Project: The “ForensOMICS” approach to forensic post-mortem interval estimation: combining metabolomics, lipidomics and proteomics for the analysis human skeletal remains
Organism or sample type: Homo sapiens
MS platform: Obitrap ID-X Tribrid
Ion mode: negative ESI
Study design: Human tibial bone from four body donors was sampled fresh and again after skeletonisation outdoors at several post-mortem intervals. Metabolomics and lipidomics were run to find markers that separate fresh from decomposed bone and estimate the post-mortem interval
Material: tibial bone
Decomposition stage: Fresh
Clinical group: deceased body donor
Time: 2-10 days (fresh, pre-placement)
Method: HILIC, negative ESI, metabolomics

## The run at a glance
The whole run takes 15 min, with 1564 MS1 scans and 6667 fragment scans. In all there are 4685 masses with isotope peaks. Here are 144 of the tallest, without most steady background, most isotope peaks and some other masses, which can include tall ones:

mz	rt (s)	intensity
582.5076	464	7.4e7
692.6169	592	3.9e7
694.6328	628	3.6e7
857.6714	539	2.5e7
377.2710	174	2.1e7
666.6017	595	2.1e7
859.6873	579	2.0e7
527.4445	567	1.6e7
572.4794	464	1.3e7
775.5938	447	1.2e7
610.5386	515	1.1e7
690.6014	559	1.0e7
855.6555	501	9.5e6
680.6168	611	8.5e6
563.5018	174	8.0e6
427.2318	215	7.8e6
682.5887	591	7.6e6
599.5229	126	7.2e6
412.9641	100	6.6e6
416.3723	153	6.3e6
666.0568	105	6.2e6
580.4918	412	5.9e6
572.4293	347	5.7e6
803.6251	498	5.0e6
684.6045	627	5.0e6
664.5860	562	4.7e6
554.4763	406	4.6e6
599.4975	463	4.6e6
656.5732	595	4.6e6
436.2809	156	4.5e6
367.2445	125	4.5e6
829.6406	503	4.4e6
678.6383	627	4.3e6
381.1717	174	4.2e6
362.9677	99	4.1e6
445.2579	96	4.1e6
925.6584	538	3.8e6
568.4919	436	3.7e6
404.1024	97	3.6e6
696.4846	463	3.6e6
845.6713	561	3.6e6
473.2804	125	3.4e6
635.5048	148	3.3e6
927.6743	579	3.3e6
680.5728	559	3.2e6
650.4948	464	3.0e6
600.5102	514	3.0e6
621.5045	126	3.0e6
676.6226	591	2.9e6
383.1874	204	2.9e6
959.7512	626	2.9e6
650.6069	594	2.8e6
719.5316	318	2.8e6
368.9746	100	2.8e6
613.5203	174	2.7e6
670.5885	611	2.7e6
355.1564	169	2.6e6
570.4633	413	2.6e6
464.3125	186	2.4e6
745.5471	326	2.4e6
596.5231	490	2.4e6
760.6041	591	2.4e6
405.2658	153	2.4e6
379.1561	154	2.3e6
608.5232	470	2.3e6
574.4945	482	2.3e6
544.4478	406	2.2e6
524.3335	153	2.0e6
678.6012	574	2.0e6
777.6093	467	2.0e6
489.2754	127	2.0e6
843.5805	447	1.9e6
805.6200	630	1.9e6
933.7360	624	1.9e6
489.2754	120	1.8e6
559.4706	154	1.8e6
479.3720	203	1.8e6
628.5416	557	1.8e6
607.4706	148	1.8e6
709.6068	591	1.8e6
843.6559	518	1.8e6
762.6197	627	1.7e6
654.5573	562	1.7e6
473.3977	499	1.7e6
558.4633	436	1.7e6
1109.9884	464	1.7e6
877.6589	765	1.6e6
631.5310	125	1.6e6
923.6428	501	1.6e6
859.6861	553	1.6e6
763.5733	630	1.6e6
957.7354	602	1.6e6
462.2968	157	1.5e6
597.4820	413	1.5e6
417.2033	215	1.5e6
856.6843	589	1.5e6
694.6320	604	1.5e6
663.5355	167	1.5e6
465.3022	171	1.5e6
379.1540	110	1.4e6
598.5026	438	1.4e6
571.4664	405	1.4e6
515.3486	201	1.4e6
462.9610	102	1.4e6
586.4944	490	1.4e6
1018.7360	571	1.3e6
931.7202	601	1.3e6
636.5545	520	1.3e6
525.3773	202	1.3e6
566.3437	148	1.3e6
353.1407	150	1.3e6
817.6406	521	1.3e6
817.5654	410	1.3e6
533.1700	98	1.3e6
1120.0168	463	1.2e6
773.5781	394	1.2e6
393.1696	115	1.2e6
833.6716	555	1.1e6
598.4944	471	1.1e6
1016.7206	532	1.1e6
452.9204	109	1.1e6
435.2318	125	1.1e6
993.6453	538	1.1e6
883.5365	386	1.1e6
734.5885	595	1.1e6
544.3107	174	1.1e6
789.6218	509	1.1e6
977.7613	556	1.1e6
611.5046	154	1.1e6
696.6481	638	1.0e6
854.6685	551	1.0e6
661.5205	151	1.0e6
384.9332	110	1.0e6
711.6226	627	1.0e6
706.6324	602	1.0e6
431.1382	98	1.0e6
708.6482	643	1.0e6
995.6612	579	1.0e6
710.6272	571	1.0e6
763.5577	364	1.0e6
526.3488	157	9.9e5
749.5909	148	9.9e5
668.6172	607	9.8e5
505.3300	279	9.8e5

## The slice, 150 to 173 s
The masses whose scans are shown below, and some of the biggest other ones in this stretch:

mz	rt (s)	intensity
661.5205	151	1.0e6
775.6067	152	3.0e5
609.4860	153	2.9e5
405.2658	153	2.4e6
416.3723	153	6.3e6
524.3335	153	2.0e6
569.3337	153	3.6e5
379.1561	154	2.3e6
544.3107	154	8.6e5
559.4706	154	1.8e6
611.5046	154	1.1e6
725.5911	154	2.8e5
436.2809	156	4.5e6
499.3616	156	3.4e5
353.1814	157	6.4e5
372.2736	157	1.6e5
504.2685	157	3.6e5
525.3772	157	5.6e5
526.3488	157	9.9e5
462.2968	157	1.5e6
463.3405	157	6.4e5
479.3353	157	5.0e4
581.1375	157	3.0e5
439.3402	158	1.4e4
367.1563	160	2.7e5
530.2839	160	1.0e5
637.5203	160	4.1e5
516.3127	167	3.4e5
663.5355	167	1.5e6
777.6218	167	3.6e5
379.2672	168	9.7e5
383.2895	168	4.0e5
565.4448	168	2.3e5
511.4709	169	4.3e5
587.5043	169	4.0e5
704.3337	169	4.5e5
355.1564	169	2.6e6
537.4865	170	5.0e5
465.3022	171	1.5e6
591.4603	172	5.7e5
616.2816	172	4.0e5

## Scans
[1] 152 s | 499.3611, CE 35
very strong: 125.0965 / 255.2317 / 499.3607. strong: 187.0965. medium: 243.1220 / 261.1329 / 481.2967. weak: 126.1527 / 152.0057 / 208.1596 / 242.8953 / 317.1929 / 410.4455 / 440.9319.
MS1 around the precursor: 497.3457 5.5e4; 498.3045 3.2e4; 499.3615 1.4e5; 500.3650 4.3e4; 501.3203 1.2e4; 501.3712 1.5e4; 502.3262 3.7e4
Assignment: Ion formula C28H51O7-; adduct and structure open.
Fragment ions:
- 499.3607 = C28H51O7- precursor
- 317.1929 = C16H29O6-
- 261.1329 = C12H21O6-
- 255.2317 = C16H31O2-
- 243.1220 = C12H19O5-
- 187.0965 = C9H15O4-
- 125.0965 = C8H13O-

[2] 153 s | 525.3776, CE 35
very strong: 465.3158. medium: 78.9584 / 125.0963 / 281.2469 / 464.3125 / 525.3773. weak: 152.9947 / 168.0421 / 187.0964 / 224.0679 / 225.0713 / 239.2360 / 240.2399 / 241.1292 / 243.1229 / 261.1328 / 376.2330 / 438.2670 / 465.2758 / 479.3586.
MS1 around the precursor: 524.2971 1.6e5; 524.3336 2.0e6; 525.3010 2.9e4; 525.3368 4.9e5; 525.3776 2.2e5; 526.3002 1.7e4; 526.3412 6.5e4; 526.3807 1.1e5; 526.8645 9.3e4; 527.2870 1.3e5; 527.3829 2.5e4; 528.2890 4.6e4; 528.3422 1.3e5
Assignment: Ion formula C30H53O7-; adduct and structure open.
Fragment ions:
- 525.3773 = C30H53O7- precursor
- 465.3158 = C27H45O6- loss of C3H8O
- 281.2469 = C18H33O2-
- 261.1328 = C12H21O6-
- 187.0964 = C9H15O4-
- 125.0963 = C8H13O-

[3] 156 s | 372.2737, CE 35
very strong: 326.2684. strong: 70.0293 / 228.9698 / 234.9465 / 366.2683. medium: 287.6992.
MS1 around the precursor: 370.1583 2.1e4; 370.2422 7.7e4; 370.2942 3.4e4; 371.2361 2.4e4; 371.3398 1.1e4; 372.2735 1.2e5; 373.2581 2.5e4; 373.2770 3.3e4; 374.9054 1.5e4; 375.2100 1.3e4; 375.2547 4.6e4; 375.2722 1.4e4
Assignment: Tentative composition C20H38NO5-. A better scan would help confirm this.
Fragment ions:
- 326.2684 = C19H36NO3- loss of CH2O2
- 70.0293 = C3H4NO-

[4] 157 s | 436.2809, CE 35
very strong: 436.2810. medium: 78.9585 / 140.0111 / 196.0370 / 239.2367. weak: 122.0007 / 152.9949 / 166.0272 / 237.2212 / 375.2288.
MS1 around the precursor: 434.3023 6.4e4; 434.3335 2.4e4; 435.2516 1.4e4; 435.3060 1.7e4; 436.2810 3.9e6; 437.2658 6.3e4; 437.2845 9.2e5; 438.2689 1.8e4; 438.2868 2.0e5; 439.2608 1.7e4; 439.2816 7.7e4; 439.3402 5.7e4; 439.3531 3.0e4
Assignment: Ion formula C21H43NO6P-; adduct and structure open. Likely class: Glycerophospholipids.
Fragment ions:
- 436.2810 = C21H43NO6P- precursor
- 375.2288 = C19H36O5P- loss of C2H7NO
- 239.2367 = C16H31O-
- 237.2212 = C16H29O-
- 196.0370 = C5H11NO5P-
- 152.9949 = C3H6O5P-
- 140.0111 = C2H7NO4P-
- 78.9585 = O3P-

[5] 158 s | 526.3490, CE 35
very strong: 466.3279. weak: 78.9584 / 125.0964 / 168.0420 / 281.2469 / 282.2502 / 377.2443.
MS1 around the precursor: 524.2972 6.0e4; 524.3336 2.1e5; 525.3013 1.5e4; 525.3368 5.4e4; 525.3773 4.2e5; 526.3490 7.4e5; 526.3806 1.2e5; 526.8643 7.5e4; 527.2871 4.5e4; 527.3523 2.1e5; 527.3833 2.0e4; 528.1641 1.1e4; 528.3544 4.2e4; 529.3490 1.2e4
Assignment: C25H53NO8P-; most likely C24H52NO6P as [M+HCOO]-. No structure assigned.
Fragment ions:
- 466.3279 = C23H49NO6P- loss of C2H4O2
- 377.2443 = C19H38O5P-
- 168.0420 = C4H11NO4P-
- 78.9584 = O3P-

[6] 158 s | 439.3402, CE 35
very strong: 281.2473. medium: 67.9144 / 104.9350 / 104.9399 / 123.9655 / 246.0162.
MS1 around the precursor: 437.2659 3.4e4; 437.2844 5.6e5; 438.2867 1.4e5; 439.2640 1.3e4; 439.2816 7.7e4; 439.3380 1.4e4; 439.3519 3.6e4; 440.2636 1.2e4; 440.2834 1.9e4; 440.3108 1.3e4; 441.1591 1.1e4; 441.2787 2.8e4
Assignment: C26H47O5-; most likely C26H48O5 as [M-H]-. No structure assigned. A better scan would help confirm this. The spectrum may be mixed.
Fragment ions:
- 281.2473 = C18H33O2-

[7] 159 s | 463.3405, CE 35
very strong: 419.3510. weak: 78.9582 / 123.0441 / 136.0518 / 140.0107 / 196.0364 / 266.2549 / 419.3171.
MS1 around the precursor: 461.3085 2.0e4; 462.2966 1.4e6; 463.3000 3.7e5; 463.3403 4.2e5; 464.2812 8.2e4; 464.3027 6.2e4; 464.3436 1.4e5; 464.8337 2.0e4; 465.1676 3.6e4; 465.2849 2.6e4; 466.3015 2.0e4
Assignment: Ion formula C28H47O5-; adduct and structure open. Likely class: Prenol lipids.
Fragment ions:
- 419.3510 = C27H47O3- loss of CO2

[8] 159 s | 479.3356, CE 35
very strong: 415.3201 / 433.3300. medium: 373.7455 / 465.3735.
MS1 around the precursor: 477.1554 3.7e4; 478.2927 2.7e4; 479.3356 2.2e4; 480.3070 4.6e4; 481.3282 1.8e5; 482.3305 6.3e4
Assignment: Ion formula C28H47O6-; adduct and structure open. Likely class: Steroids and steroid derivatives.
Fragment ions:
- 433.3300 = C27H45O4- loss of CH2O2
- 415.3201 = C27H43O3- loss of CH2O2 + H2O

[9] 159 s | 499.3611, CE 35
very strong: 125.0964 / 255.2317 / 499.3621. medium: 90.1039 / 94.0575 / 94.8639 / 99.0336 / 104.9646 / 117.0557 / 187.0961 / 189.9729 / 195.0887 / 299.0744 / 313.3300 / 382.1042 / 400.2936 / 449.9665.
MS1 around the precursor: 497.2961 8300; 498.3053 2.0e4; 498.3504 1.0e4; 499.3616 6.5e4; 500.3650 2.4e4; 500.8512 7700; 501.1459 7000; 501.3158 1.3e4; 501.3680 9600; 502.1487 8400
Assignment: Tentative composition C28H51O7-.
Fragment ions:
- 499.3621 = C28H51O7- precursor
- 255.2317 = C16H31O2-
- 187.0961 = C9H15O4-
- 125.0964 = C8H13O-
- 117.0557 = C5H9O3-

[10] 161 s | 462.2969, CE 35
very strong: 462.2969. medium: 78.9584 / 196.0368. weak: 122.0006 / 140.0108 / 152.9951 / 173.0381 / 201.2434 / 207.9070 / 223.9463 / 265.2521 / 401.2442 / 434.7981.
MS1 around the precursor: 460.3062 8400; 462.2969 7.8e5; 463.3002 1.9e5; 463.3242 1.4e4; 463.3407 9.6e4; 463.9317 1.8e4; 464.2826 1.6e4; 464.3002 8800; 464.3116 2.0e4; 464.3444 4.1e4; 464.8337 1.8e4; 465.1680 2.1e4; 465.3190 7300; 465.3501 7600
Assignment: Ion formula C23H45NO6P-; adduct and structure open.
Fragment ions:
- 462.2969 = C23H45NO6P- precursor
- 401.2442 = C21H38O5P- loss of C2H7NO
- 265.2521 = C18H33O-
- 196.0368 = C5H11NO5P-
- 152.9951 = C3H6O5P-
- 140.0108 = C2H7NO4P-
- 122.0006 = C2H5NO3P-
- 78.9584 = O3P-

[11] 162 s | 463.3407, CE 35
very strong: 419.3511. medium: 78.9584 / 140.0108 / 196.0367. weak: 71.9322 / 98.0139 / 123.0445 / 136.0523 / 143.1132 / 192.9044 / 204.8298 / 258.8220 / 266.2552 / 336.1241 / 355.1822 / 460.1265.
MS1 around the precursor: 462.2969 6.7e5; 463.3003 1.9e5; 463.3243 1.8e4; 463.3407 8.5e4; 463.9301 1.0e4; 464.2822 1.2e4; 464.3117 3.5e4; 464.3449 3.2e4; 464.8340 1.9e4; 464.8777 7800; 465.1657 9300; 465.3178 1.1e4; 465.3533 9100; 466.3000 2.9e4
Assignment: Tentative composition C28H47O5-. A better scan would help confirm this. The spectrum may be mixed.
Fragment ions:
- 419.3511 = C27H47O3- loss of CO2
- 123.0445 = C7H7O2-
Structure candidates for C28H48O5 [M-H]-, most likely first:
- 0.07 5-Thca, CC(C)CCCC(C)C1CCC2C3C(O)CC4(C(=O)O)CC(O)CCC4(C)C3CC(O)C12C
- 0.04 CC(CCC(C)C1CCC2C3C(O)CC4CC(O)CCC4(C)C3CC(O)C12C)C(C)C(=O)O
- 0.89 something else

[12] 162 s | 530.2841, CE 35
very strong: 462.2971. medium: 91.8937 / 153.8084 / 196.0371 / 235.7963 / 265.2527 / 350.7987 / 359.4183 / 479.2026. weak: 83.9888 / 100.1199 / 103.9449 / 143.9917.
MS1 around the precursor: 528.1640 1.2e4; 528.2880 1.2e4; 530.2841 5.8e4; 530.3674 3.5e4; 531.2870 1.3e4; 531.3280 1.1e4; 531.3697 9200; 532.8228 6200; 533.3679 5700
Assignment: Likely the lipid LPE O-18:2 (C23H46NO6P, [M-H+HCOONa]-). Another ion of the same compound would help confirm this.

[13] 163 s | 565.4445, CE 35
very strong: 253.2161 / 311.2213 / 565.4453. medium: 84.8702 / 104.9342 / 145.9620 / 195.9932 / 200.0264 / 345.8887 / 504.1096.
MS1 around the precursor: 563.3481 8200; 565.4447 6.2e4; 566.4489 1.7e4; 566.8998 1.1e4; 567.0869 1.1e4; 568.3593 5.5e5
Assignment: Ion formula C34H61O6-; adduct and structure open. Likely class: Fatty Acyls. A better scan would help confirm this.
Fragment ions:
- 565.4453 = C34H61O6- precursor
- 311.2213 = C18H31O4-
- 253.2161 = C16H29O2-

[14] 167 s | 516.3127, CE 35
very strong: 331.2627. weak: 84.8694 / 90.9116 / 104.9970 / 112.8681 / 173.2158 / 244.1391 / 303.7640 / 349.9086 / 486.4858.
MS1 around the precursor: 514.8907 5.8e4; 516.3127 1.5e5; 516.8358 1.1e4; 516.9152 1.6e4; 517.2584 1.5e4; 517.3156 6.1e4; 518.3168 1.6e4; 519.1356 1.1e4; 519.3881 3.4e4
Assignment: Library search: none. Tentative formulas, best first: C33H42NO4-, score 0.39; C30H46NO4S-, score 0.25.

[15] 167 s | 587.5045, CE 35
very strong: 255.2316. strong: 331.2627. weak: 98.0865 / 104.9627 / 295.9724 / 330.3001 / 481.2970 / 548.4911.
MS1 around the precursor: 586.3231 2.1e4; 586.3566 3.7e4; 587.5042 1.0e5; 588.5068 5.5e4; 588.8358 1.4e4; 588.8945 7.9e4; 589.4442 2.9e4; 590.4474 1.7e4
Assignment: Ion formula C38H67O4-; adduct and structure open.
Fragment ions:
- 331.2627 = C22H35O2-
- 255.2316 = C16H31O2-

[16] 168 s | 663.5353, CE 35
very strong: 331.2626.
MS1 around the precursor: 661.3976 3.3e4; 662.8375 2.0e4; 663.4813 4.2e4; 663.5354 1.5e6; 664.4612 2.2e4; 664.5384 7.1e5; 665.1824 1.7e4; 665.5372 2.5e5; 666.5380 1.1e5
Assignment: Ion formula C44H71O4-; adduct and structure open.
Fragment ions:
- 331.2626 = C22H35O2-

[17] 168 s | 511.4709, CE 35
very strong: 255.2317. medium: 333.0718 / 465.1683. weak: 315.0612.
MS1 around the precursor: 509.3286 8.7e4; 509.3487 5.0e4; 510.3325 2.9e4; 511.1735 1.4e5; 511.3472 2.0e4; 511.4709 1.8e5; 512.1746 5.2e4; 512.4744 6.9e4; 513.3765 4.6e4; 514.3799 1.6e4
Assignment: Ion formula C32H63O4-; adduct and structure open.
Fragment ions:
- 255.2317 = C16H31O2-

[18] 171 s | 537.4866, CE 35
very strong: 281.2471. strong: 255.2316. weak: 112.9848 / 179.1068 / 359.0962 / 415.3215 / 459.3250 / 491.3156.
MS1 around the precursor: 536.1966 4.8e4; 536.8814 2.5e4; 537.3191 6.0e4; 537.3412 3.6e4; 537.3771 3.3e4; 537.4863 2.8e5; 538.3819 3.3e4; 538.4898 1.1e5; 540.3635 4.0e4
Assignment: Ion formula C34H65O4-; adduct and structure open.
Fragment ions:
- 281.2471 = C18H33O2-
- 255.2316 = C16H31O2-
- 179.1068 = C11H15O2-

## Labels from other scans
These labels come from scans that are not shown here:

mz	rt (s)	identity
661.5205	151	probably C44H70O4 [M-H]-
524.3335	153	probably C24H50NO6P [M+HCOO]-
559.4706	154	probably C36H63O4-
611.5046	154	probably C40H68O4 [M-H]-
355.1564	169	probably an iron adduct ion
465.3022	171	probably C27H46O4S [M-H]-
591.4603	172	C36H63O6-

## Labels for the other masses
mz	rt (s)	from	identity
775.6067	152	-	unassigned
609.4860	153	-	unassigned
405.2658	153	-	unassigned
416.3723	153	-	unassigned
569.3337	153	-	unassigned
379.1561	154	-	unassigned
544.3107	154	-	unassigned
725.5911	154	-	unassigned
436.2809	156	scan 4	C21H43NO6P-
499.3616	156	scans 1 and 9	C28H51O7-
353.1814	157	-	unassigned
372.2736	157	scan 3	tentatively C20H38NO5-
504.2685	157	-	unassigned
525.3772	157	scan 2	C30H53O7-
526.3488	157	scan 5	probably C24H52NO6P [M+HCOO]-
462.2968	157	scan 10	C23H45NO6P-
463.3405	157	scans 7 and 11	C28H47O5-
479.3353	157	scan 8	C28H47O6-
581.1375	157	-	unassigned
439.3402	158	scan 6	probably C26H48O5 [M-H]- (the spectrum may be mixed)
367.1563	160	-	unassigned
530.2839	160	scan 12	likely LPE O-18:2, C23H46NO6P [M-H+HCOONa]-
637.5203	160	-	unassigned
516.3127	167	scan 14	unassigned
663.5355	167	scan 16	C44H71O4-
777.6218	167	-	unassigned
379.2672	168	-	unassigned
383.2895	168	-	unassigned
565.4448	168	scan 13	probably C34H61O6-
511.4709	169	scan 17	C32H63O4-
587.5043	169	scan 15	C38H67O4-
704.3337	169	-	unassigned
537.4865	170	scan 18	C34H65O4-
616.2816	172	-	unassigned